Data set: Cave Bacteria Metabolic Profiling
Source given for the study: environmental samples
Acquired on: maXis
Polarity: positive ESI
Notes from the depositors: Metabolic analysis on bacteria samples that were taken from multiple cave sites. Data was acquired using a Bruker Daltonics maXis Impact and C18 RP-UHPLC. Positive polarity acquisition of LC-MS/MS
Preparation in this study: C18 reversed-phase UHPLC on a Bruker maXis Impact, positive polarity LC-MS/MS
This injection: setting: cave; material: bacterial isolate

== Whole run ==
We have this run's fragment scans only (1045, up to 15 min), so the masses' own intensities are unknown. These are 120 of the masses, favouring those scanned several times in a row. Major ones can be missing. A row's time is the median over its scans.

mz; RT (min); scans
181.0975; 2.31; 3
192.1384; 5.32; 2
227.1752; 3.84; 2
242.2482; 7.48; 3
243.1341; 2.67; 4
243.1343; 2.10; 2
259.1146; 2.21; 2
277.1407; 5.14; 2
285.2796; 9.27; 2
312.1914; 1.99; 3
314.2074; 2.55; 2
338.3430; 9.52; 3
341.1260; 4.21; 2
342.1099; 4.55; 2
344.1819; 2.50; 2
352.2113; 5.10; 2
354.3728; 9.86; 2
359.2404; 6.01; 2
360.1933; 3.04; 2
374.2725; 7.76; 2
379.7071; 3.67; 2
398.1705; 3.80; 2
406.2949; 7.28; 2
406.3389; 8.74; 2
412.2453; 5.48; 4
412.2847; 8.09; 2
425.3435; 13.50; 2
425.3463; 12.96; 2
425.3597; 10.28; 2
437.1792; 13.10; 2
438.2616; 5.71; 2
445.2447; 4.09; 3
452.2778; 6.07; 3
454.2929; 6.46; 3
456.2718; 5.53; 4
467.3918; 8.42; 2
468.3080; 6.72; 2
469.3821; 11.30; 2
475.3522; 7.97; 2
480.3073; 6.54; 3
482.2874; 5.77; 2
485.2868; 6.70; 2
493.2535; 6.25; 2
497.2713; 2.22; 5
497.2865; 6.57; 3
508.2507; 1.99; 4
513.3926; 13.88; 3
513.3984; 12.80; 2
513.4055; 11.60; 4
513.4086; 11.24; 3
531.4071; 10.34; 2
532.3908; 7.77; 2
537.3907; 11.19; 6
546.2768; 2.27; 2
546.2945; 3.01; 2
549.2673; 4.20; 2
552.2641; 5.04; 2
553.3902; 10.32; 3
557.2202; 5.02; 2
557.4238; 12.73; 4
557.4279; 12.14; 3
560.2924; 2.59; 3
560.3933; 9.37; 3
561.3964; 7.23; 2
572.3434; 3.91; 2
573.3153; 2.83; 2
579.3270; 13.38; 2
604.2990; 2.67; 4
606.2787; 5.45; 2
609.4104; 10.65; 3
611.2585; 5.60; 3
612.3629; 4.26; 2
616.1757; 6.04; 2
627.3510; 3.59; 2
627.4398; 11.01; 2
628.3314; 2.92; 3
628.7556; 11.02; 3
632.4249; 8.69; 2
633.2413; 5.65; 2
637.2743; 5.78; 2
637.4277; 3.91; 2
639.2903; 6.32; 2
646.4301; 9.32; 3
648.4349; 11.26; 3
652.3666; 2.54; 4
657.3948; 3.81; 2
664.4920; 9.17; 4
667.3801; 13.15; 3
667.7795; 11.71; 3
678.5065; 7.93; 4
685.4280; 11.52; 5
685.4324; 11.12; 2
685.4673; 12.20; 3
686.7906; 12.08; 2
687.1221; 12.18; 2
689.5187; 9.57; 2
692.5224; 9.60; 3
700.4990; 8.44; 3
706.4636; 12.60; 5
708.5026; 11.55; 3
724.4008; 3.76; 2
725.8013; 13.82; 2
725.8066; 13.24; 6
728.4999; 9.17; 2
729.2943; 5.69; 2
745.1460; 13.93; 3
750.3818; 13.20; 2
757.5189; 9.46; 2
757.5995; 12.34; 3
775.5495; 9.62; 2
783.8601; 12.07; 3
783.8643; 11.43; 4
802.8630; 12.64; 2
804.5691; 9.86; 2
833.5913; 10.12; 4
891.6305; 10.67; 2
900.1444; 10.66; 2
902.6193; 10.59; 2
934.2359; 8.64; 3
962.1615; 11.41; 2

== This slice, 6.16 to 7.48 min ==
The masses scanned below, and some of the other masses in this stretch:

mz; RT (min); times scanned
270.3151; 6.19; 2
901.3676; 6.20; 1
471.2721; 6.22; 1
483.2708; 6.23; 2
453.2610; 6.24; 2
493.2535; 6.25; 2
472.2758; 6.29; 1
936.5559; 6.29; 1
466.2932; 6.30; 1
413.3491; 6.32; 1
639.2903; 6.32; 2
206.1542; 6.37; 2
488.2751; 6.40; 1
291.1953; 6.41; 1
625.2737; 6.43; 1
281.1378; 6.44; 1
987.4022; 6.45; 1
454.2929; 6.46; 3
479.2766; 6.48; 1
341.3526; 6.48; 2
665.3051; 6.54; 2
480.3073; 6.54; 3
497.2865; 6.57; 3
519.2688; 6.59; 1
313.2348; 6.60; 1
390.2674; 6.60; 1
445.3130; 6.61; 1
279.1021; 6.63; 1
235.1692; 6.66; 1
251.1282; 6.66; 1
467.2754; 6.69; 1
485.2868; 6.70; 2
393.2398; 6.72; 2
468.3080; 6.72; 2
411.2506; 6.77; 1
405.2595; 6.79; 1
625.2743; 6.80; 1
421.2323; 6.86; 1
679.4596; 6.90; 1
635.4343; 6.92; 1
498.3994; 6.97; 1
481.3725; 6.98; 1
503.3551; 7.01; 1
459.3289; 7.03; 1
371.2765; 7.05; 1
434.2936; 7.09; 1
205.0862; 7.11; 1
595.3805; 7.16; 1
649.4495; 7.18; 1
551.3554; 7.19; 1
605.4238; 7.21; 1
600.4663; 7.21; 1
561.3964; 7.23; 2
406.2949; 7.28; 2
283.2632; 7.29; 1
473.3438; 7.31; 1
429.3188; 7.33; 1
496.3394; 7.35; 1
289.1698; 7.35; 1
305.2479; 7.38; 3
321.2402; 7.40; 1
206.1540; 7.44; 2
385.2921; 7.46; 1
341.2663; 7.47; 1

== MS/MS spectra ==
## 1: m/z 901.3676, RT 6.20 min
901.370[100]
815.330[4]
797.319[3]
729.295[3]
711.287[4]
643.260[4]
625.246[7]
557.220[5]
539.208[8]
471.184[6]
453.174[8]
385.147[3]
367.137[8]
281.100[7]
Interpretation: Likely CC(O)CC(=O)OC(C)CC(=O)OC(C)CC(=O)OC(C)CC(=O)OC(C)CC(=O)OC(C)CC(=O)OC(C)CC(=O)OC(C)CC(=O)OC(C)CC(=O)OC(C)CC(=O)O (C40H62O21, [M+Na]+).
Ranked candidates for C40H62O21 [M+Na]+:
  CC(O)CC(=O)OC(C)CC(=O)OC(C)CC(=O)OC(C)CC(=O)OC(C)CC(=O)OC(C)CC(=O)OC(C)CC(=O)OC(C)CC(=O)OC(C)CC(=O)OC(C)CC(=O)O (74%)
  not listed (26%)

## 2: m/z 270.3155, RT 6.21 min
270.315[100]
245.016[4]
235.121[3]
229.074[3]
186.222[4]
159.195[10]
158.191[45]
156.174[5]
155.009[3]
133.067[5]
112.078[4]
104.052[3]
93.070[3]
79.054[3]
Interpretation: The ion is C18H40N+. Likely class: Organonitrogen compounds.
Peaks:
  270.315: precursor
  186.222: C12H28N+ (loss of C6H12)
  158.191: C10H24N+
  156.174: C10H22N+

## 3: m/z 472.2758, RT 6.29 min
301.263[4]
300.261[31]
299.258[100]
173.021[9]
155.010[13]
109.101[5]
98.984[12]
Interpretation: Tentative composition C21H44O9P+. What was isolated is the M+1 isotope of that ion.

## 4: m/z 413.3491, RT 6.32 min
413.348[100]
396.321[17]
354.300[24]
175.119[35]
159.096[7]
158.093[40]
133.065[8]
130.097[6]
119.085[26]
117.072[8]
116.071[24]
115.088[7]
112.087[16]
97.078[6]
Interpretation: Tentative: C16:0 N-Acyl Arginine (C22H44N4O3, [M+H]+), CCCCCCCCCCCCCCCC(=O)NC(CCCN=C(N)N)C(=O)O, or a close isomer. The spectrum does not place double bonds or branches.
Peaks:
  413.348: precursor
  396.321: C22H42N3O3+ (loss of NH3)
  354.300: C21H40NO3+ (loss of CH5N3)
  175.119: C6H15N4O2+
  158.093: C6H12N3O2+
  130.097: C5H12N3O+
  116.071: C5H10NO2+
  115.088: C5H11N2O+
  112.087: C5H10N3+
  97.078: C5H9N2+

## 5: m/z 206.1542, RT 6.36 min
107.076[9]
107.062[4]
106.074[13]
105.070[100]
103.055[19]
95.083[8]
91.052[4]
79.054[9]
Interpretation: The ion is C13H20NO+.
Peaks:
  105.070: C8H9+
  103.055: C8H7+
  91.052: C7H7+
  79.054: C6H7+

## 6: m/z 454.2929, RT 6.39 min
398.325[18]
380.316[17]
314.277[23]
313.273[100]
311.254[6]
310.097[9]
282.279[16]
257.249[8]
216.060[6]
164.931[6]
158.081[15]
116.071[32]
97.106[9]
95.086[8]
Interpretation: Level 3: LPE 16:0 | C21H44NO7P | [M+H]+.
Peaks:
  313.273: C19H37O3+
  282.279: C18H36NO+
  257.249: C16H33O2+
  158.081: C7H12NO3+
  116.071: C5H10NO2+
  95.086: C7H11+

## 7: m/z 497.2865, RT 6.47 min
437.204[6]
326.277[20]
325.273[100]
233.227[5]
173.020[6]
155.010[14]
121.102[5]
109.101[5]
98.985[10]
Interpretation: Ion C23H46O9P+, likely [M+H]+ of C23H45O9P; structure open. Likely class: Glycerophospholipids.
Peaks:
  325.273: C20H37O3+
  233.227: C17H29+
  173.020: C3H10O6P+
  155.010: C3H8O5P+
  121.102: C9H13+
  109.101: C8H13+
  98.985: H4O4P+

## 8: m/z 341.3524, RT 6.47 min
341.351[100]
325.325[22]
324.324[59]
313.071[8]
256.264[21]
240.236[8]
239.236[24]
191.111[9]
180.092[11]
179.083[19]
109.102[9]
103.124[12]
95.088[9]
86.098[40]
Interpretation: The ion is C21H45N2O+.
Peaks:
  324.324: C21H42NO+ (loss of NH3)
  256.264: C16H34NO+ (loss of C5H11N)
  239.236: C16H31O+
  109.102: C8H13+
  103.124: C5H15N2+
  86.098: C5H12N+

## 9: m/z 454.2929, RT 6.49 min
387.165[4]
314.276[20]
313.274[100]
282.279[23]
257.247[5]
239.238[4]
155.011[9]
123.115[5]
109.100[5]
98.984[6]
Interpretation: Lipid: LPE 16:0 (C21H44NO7P, [M+H]+).
Peaks:
  313.274: C19H37O3+
  282.279: C18H36NO+
  257.247: C16H33O2+
  239.238: C16H31O+
  123.115: C9H15+
  109.100: C8H13+
  98.984: H4O4P+

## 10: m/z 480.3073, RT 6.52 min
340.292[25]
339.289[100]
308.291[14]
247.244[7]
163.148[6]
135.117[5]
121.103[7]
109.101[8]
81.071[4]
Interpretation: LPE 18:1, C23H46NO7P, [M+H]+; lysophosphatidylethanolamine by its class-specific fragments. Double-bond position and branching are not determined.
Peaks:
  339.289: C21H39O3+
  247.244: C18H31+
  163.148: C12H19+
  135.117: C10H15+
  121.103: C9H13+
  109.101: C8H13+
  81.071: C6H9+

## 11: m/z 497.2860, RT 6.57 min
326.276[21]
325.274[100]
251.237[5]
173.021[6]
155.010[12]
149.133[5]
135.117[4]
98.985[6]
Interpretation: Ion C23H46O9P+, likely [M+H]+ of C23H45O9P; structure open. Likely class: Glycerophospholipids.
Peaks:
  325.274: C20H37O3+
  251.237: C17H31O+
  173.021: C3H10O6P+
  155.010: C3H8O5P+
  149.133: C11H17+
  135.117: C10H15+
  98.985: H4O4P+

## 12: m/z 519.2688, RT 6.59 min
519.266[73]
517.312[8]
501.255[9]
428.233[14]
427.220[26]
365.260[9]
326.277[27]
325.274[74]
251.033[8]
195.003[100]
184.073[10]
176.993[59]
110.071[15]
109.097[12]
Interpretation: Appears at about the same time as scan 7, and the two masses fit one molecule, C23H45O9P, as [M+H]+ there and [M+Na]+ here. Tentatively the lipid LPG 17:1 (C23H45O9P, [M+Na]+).
Peaks:
  519.266: precursor
  501.255: C23H43NaO8P+ (loss of H2O)
  195.003: C3H9NaO6P+

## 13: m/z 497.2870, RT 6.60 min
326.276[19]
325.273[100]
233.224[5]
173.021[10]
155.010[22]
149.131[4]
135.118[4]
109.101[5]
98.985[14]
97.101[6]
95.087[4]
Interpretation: Elutes with scan 12, and together they fit one molecule, C23H45O9P, as [M+Na]+ there and [M+H]+ here. That would make the ion C23H46O9P+.
Peaks:
  325.273: C20H37O3+
  233.224: C17H29+
  155.010: C3H8O5P+
  149.131: C11H17+
  135.118: C10H15+
  109.101: C8H13+
  98.985: H4O4P+
  97.101: C7H13+
  95.087: C7H11+

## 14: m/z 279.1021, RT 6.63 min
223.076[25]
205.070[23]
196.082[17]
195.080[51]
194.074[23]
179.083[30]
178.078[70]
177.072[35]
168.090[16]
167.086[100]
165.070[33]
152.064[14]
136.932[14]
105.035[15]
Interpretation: The ion is C18H15O3+.
Peaks:
  223.076: C15H11O2+ (loss of C3H4O)
  195.080: C14H11O+ (loss of C4H4O2)
  177.072: C14H9+
  167.086: C13H11+
  165.070: C13H9+
  105.035: C7H5O+
Ranked candidates for C18H14O3 [M+H]+:
  2-ethoxy-3-phenylnaphthalene-1,4-dione, CCOC1=C(c2ccccc2)C(=O)c2ccccc2C1=O (29%)
  not listed (71%)

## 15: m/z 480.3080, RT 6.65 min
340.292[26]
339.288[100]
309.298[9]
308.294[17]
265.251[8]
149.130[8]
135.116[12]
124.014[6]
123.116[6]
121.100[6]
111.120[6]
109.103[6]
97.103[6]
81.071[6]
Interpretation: Level 3: LPE 18:1 | C23H46NO7P | [M+H]+.
Peaks:
  339.288: C21H39O3+
  308.294: C20H38NO+
  265.251: C18H33O+
  135.116: C10H15+
  124.014: C2H7NO3P+
  123.116: C9H15+
  121.100: C9H13+
  109.103: C8H13+
  81.071: C6H9+

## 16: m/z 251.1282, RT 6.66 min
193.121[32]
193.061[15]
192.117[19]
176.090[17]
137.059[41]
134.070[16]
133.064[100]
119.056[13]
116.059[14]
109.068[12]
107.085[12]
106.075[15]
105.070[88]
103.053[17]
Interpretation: The ion is C14H19O4+.
Peaks:
  193.121: C12H17O2+ (loss of C2H2O2)
  137.059: C8H9O2+
  133.064: C9H9O+
  107.085: C8H11+
  105.070: C8H9+
  103.053: C8H7+

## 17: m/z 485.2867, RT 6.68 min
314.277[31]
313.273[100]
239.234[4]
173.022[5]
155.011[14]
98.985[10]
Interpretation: [M+H]+ of LPG 16:0, C22H45O9P; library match, given at the level the spectrum supports. The spectrum gives chain length, not branching or attachment site.
Peaks:
  313.273: C19H37O3+
  155.011: C3H8O5P+

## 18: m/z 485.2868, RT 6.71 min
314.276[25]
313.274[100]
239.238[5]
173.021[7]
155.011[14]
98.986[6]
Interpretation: Level 3: C22H45O9P | [M+H]+ | LPG 16:0 or isomer. The spectrum gives chain length, not branching or attachment site. Belongs to lysophosphatidylglycerol.
Peaks:
  313.274: C19H37O3+
  239.238: C16H31O+
  173.021: C3H10O6P+

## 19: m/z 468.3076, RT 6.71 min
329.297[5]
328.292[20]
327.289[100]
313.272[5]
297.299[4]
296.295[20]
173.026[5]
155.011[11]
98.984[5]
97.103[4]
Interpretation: LPE 17:0, C22H46NO7P, [M+H]+; lysophosphatidylethanolamine by its class-specific fragments.
Peaks:
  327.289: C20H39O3+
  313.272: C19H37O3+
  296.295: C19H38NO+
  98.984: H4O4P+
  97.103: C7H13+

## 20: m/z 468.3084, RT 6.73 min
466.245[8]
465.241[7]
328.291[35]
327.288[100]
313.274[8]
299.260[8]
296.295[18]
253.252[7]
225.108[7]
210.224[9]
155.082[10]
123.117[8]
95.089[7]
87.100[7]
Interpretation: LPE 17:0, C22H46NO7P, [M+H]+; lysophosphatidylethanolamine by its class-specific fragments.
Peaks:
  327.288: C20H39O3+
  313.274: C19H37O3+
  299.260: C18H35O3+
  296.295: C19H38NO+
  253.252: C17H33O+
  210.224: C14H28N+
  155.082: C5H16O3P+
  123.117: C9H15+

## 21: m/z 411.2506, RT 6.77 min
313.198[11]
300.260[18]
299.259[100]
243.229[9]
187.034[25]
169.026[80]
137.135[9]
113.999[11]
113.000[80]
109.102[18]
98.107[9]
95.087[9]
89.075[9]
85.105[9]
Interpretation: Tentatively the lipid LPA 16:0 (C19H39O7P, [M+H]+).
Peaks:
  299.259: C18H35O3+
  169.026: C4H10O5P+
  113.000: CH6O4P+
  109.102: C8H13+
  95.087: C7H11+

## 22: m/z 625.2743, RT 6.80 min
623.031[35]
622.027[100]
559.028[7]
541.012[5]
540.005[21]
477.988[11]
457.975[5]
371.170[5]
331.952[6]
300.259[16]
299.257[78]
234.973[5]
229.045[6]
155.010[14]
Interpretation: Ion C24H51O14P2+, likely [M+H]+ of C24H50O14P2; structure open. Much of the strong signal is not assigned to this ion.

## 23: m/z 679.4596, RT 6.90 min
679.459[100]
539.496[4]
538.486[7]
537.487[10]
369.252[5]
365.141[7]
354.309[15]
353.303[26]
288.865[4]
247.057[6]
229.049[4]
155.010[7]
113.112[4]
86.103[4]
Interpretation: Formula: undetermined. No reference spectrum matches.

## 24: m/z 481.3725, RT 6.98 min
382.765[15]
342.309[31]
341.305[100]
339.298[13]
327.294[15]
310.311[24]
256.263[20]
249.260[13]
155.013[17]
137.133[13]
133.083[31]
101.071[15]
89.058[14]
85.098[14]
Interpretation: Tentative composition C25H53O8+. This ion alone may not settle the call. Much of the strong signal is not assigned to this ion.

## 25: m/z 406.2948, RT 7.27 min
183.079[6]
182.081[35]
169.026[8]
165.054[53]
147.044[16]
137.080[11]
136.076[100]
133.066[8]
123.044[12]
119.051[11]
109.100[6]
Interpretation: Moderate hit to Tyr-C15:0, CCCCCCCCCCCCCCC(=O)NC(Cc1ccc(O)cc1)C(=O)O; C24H39NO4 as [M+H]+. The formula is firmer than the structure. Branching and double-bond position are not determined by this spectrum.
Peaks:
  183.079: C13H11O+
  182.081: C9H12NO3+
  165.054: C9H9O3+
  147.044: C9H7O2+
  136.076: C8H10NO+
  123.044: C7H7O2+
  119.051: C8H7O+
  109.100: C8H13+

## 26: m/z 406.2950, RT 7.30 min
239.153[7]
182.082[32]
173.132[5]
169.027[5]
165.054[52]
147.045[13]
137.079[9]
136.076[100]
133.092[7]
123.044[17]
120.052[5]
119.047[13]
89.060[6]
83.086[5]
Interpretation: C24H39NO4, [M+H]+: Tyr-C15:0 or an isomer (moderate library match). CCCCCCCCCCCCCCC(=O)NC(Cc1ccc(O)cc1)C(=O)O Branching and double-bond position are not determined by this spectrum. Class: Organic acids and derivatives > Carboxylic acids and derivatives.
Peaks:
  182.082: C9H12NO3+
  165.054: C9H9O3+
  147.045: C9H7O2+
  136.076: C8H10NO+
  123.044: C7H7O2+
  119.047: C8H7O+

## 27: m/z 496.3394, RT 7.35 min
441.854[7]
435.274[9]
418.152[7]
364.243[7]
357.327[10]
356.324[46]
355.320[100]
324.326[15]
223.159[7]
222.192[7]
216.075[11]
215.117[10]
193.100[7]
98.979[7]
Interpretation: LPE 19:0, C24H50NO7P, [M+H]+; lysophosphatidylethanolamine by its class-specific fragments.
Peaks:
  355.320: C22H43O3+
  324.326: C21H42NO+

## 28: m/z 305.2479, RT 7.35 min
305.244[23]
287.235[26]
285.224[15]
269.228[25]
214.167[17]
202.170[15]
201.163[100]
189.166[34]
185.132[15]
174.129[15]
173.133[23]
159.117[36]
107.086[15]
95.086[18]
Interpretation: The ion is C20H33O2+.
Peaks:
  305.244: precursor
  287.235: C20H31O+ (loss of H2O)
  269.228: C20H29+ (loss of 2 H2O)
  201.163: C15H21+
  189.166: C14H21+
  173.133: C13H17+
  159.117: C12H15+
  107.086: C8H11+
  95.086: C7H11+

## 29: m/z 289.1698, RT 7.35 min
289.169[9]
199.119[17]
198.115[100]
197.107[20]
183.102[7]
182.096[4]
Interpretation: [M+H]+ of DTPD (C20H20N2); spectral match. c1(Nc2ccccc2C)ccc(Nc2ccccc2C)cc1.
Peaks:
  289.169: precursor
  197.107: C13H13N2+ (loss of C7H8)
  182.096: C13H12N+

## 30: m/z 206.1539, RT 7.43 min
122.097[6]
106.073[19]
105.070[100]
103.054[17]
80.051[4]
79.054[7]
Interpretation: The ion is C13H20NO+.
Peaks:
  122.097: C8H12N+ (loss of C5H8O)
  105.070: C8H9+
  103.054: C8H7+
  80.051: C5H6N+
  79.054: C6H7+

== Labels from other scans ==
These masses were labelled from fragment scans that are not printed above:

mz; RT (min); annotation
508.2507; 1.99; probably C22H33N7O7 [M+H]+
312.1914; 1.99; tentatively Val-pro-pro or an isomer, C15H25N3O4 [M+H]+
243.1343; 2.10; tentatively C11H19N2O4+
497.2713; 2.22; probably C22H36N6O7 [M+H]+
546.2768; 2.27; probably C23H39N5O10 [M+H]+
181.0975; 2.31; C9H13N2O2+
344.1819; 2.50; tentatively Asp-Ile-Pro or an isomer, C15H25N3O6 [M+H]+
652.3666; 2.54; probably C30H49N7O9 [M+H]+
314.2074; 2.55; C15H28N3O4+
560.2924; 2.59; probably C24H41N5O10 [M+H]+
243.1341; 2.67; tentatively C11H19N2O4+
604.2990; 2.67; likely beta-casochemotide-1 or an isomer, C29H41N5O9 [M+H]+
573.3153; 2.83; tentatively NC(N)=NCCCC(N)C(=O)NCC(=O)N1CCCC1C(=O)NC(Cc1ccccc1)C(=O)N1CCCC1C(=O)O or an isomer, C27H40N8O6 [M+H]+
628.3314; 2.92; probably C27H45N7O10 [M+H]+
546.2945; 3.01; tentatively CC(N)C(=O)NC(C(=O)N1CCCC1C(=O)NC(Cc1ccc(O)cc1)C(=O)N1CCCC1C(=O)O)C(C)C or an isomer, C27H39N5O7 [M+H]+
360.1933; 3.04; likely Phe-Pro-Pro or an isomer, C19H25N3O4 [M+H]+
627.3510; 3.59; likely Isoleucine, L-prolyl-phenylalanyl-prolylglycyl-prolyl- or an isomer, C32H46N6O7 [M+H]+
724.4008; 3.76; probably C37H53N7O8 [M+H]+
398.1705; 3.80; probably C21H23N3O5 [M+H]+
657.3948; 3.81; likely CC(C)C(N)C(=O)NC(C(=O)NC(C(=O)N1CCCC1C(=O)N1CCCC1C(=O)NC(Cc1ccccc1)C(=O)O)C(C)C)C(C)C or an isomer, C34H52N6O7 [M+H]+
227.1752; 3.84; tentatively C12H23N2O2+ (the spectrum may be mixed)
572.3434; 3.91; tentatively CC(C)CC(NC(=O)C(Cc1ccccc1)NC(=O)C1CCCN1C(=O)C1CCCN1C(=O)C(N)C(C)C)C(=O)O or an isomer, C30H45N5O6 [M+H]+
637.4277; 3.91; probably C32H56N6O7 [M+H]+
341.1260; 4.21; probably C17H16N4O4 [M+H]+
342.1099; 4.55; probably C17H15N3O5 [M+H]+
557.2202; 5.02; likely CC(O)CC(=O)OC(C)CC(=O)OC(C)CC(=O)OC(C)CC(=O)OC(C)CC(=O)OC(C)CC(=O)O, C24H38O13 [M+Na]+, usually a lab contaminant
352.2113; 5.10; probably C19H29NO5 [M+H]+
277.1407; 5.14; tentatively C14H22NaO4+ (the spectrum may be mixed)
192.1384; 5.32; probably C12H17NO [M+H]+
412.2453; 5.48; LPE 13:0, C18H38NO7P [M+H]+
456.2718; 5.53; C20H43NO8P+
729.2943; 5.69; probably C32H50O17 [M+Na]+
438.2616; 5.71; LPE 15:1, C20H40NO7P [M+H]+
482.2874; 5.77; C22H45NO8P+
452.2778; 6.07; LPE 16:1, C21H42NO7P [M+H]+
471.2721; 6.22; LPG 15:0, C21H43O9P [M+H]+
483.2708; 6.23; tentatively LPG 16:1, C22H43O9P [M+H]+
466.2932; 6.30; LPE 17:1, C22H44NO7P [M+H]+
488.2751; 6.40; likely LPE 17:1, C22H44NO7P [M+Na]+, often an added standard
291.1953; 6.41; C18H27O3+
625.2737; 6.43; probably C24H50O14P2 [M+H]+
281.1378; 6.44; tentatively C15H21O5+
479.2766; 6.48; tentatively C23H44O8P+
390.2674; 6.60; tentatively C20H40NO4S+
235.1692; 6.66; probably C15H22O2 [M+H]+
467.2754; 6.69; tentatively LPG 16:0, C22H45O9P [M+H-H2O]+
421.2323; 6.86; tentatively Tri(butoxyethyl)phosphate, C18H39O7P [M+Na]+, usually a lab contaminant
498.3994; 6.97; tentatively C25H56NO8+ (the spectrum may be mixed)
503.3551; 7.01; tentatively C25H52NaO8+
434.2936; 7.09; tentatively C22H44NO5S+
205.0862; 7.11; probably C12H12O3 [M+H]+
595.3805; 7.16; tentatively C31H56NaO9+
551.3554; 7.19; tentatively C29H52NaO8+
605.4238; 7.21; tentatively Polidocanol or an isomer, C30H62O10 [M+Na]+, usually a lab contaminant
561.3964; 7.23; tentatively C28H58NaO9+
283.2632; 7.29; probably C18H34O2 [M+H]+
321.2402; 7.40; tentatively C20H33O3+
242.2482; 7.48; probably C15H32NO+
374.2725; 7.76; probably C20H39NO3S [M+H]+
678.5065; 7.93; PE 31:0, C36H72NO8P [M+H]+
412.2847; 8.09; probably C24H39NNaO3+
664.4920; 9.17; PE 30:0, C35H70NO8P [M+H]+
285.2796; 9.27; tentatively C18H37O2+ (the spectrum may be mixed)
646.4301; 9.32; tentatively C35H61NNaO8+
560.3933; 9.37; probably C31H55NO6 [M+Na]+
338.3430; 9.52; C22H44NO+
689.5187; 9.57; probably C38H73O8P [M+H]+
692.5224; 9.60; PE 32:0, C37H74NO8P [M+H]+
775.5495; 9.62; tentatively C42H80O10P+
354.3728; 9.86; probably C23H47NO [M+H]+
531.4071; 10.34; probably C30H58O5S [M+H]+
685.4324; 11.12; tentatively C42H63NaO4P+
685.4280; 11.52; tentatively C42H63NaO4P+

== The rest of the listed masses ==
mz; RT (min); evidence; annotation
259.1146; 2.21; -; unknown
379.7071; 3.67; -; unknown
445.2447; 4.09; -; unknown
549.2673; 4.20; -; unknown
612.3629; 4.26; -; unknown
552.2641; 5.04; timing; probably [M+NH4]+ of the molecule that gives 557.2202 (C24H38O13), usually a lab contaminant
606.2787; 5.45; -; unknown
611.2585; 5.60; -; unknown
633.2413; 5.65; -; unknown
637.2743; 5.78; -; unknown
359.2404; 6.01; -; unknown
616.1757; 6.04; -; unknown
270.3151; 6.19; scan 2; C18H40N+
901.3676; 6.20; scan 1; likely CC(O)CC(=O)OC(C)CC(=O)OC(C)CC(=O)OC(C)CC(=O)OC(C)CC(=O)OC(C)CC(=O)OC(C)CC(=O)OC(C)CC(=O)OC(C)CC(=O)OC(C)CC(=O)O, C40H62O21 [M+Na]+
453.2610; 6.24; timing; probably [M+H-H2O]+ of the molecule that gives 471.2721 (LPG 15:0)
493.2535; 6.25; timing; probably [M+Na]+ of the molecule that gives 471.2721 (LPG 15:0)
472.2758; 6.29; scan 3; perhaps an isotope peak of C21H44O9P+
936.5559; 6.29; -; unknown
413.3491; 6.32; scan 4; tentatively C16:0 N-Acyl Arginine or an isomer, C22H44N4O3 [M+H]+
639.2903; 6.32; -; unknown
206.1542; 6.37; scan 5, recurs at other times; C13H20NO+ (perhaps background, or a peak's tail)
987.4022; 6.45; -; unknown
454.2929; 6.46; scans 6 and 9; LPE 16:0, C21H44NO7P [M+H]+
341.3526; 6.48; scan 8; C21H45N2O+
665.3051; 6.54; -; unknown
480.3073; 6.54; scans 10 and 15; LPE 18:1, C23H46NO7P [M+H]+
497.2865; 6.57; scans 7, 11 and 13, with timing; probably [M+H]+ of the molecule that gives 519.2688 (tentatively LPG 17:1)
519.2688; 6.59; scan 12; tentatively LPG 17:1, C23H45O9P [M+Na]+
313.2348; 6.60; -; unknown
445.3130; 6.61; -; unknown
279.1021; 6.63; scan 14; C18H15O3+
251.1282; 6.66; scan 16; C14H19O4+
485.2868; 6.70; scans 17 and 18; putatively LPG 16:0, C22H45O9P [M+H]+
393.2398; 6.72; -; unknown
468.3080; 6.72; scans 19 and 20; LPE 17:0, C22H46NO7P [M+H]+
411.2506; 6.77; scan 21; tentatively LPA 16:0, C19H39O7P [M+H]+
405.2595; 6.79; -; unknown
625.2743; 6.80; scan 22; probably C24H50O14P2 [M+H]+ (the spectrum may be mixed)
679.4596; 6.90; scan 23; unknown
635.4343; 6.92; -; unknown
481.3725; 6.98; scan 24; tentatively C25H53O8+ (the spectrum may be mixed)
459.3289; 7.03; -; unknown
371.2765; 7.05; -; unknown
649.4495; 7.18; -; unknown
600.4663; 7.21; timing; probably [M+NH4]+ of the molecule that gives 605.4238 (tentatively Polidocanol or an isomer), usually a lab contaminant
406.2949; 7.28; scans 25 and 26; tentatively Tyr-C15:0 or an isomer, C24H39NO4 [M+H]+
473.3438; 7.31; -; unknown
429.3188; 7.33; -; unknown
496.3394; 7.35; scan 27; LPE 19:0, C24H50NO7P [M+H]+
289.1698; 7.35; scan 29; putatively DTPD, C20H20N2 [M+H]+, usually a lab contaminant
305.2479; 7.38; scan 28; C20H33O2+
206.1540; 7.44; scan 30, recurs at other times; C13H20NO+ (perhaps background, or a peak's tail)
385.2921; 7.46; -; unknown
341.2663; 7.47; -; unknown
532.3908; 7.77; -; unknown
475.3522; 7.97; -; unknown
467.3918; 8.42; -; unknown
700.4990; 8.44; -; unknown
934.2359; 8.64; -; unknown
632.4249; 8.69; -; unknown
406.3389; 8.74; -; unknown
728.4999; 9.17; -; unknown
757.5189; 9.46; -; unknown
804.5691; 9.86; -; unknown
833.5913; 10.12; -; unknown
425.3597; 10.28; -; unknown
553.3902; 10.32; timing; probably [M+Na]+ of the molecule that gives 531.4071 (C30H58O5S)
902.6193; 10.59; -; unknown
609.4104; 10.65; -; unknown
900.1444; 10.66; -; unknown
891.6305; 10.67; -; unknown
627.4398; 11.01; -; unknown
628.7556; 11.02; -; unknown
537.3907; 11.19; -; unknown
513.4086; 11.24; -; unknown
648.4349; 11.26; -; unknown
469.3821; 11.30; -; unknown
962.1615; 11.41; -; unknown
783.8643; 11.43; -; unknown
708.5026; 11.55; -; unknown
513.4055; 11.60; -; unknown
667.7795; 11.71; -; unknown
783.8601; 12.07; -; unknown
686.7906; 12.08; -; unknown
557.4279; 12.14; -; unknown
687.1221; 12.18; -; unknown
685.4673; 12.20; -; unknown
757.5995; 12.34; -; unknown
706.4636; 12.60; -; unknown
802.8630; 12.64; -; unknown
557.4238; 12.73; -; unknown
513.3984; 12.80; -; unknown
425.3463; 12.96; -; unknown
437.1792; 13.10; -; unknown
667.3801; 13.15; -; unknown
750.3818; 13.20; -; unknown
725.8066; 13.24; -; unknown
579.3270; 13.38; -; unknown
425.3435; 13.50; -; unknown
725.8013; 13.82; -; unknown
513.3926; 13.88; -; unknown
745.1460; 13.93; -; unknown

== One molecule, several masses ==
- At 5.02 min, 2 masses probably come from one molecule, likely CC(O)CC(=O)OC(C)CC(=O)OC(C)CC(=O)OC(C)CC(=O)OC(C)CC(=O)OC(C)CC(=O)O (C24H38O13), usually a lab contaminant: 557.2202 [M+Na]+ and 552.2641 [M+NH4]+.
- At 6.22 min, 3 masses probably come from one molecule, LPG 15:0 (C21H43O9P): 471.2721 [M+H]+, 493.2535 [M+Na]+ and 453.2610 [M+H-H2O]+.
- At 6.59 min, 2 masses probably come from one molecule, tentatively LPG 17:1 (C23H45O9P): 519.2688 [M+Na]+ and 497.2865 [M+H]+.
- At 7.21 min, 2 masses probably come from one molecule, tentatively Polidocanol or an isomer (C30H62O10), usually a lab contaminant: 605.4238 [M+Na]+ and 600.4663 [M+NH4]+.
- At 10.34 min, 2 masses probably come from one molecule, C30H58O5S: 531.4071 [M+H]+ and 553.3902 [M+Na]+.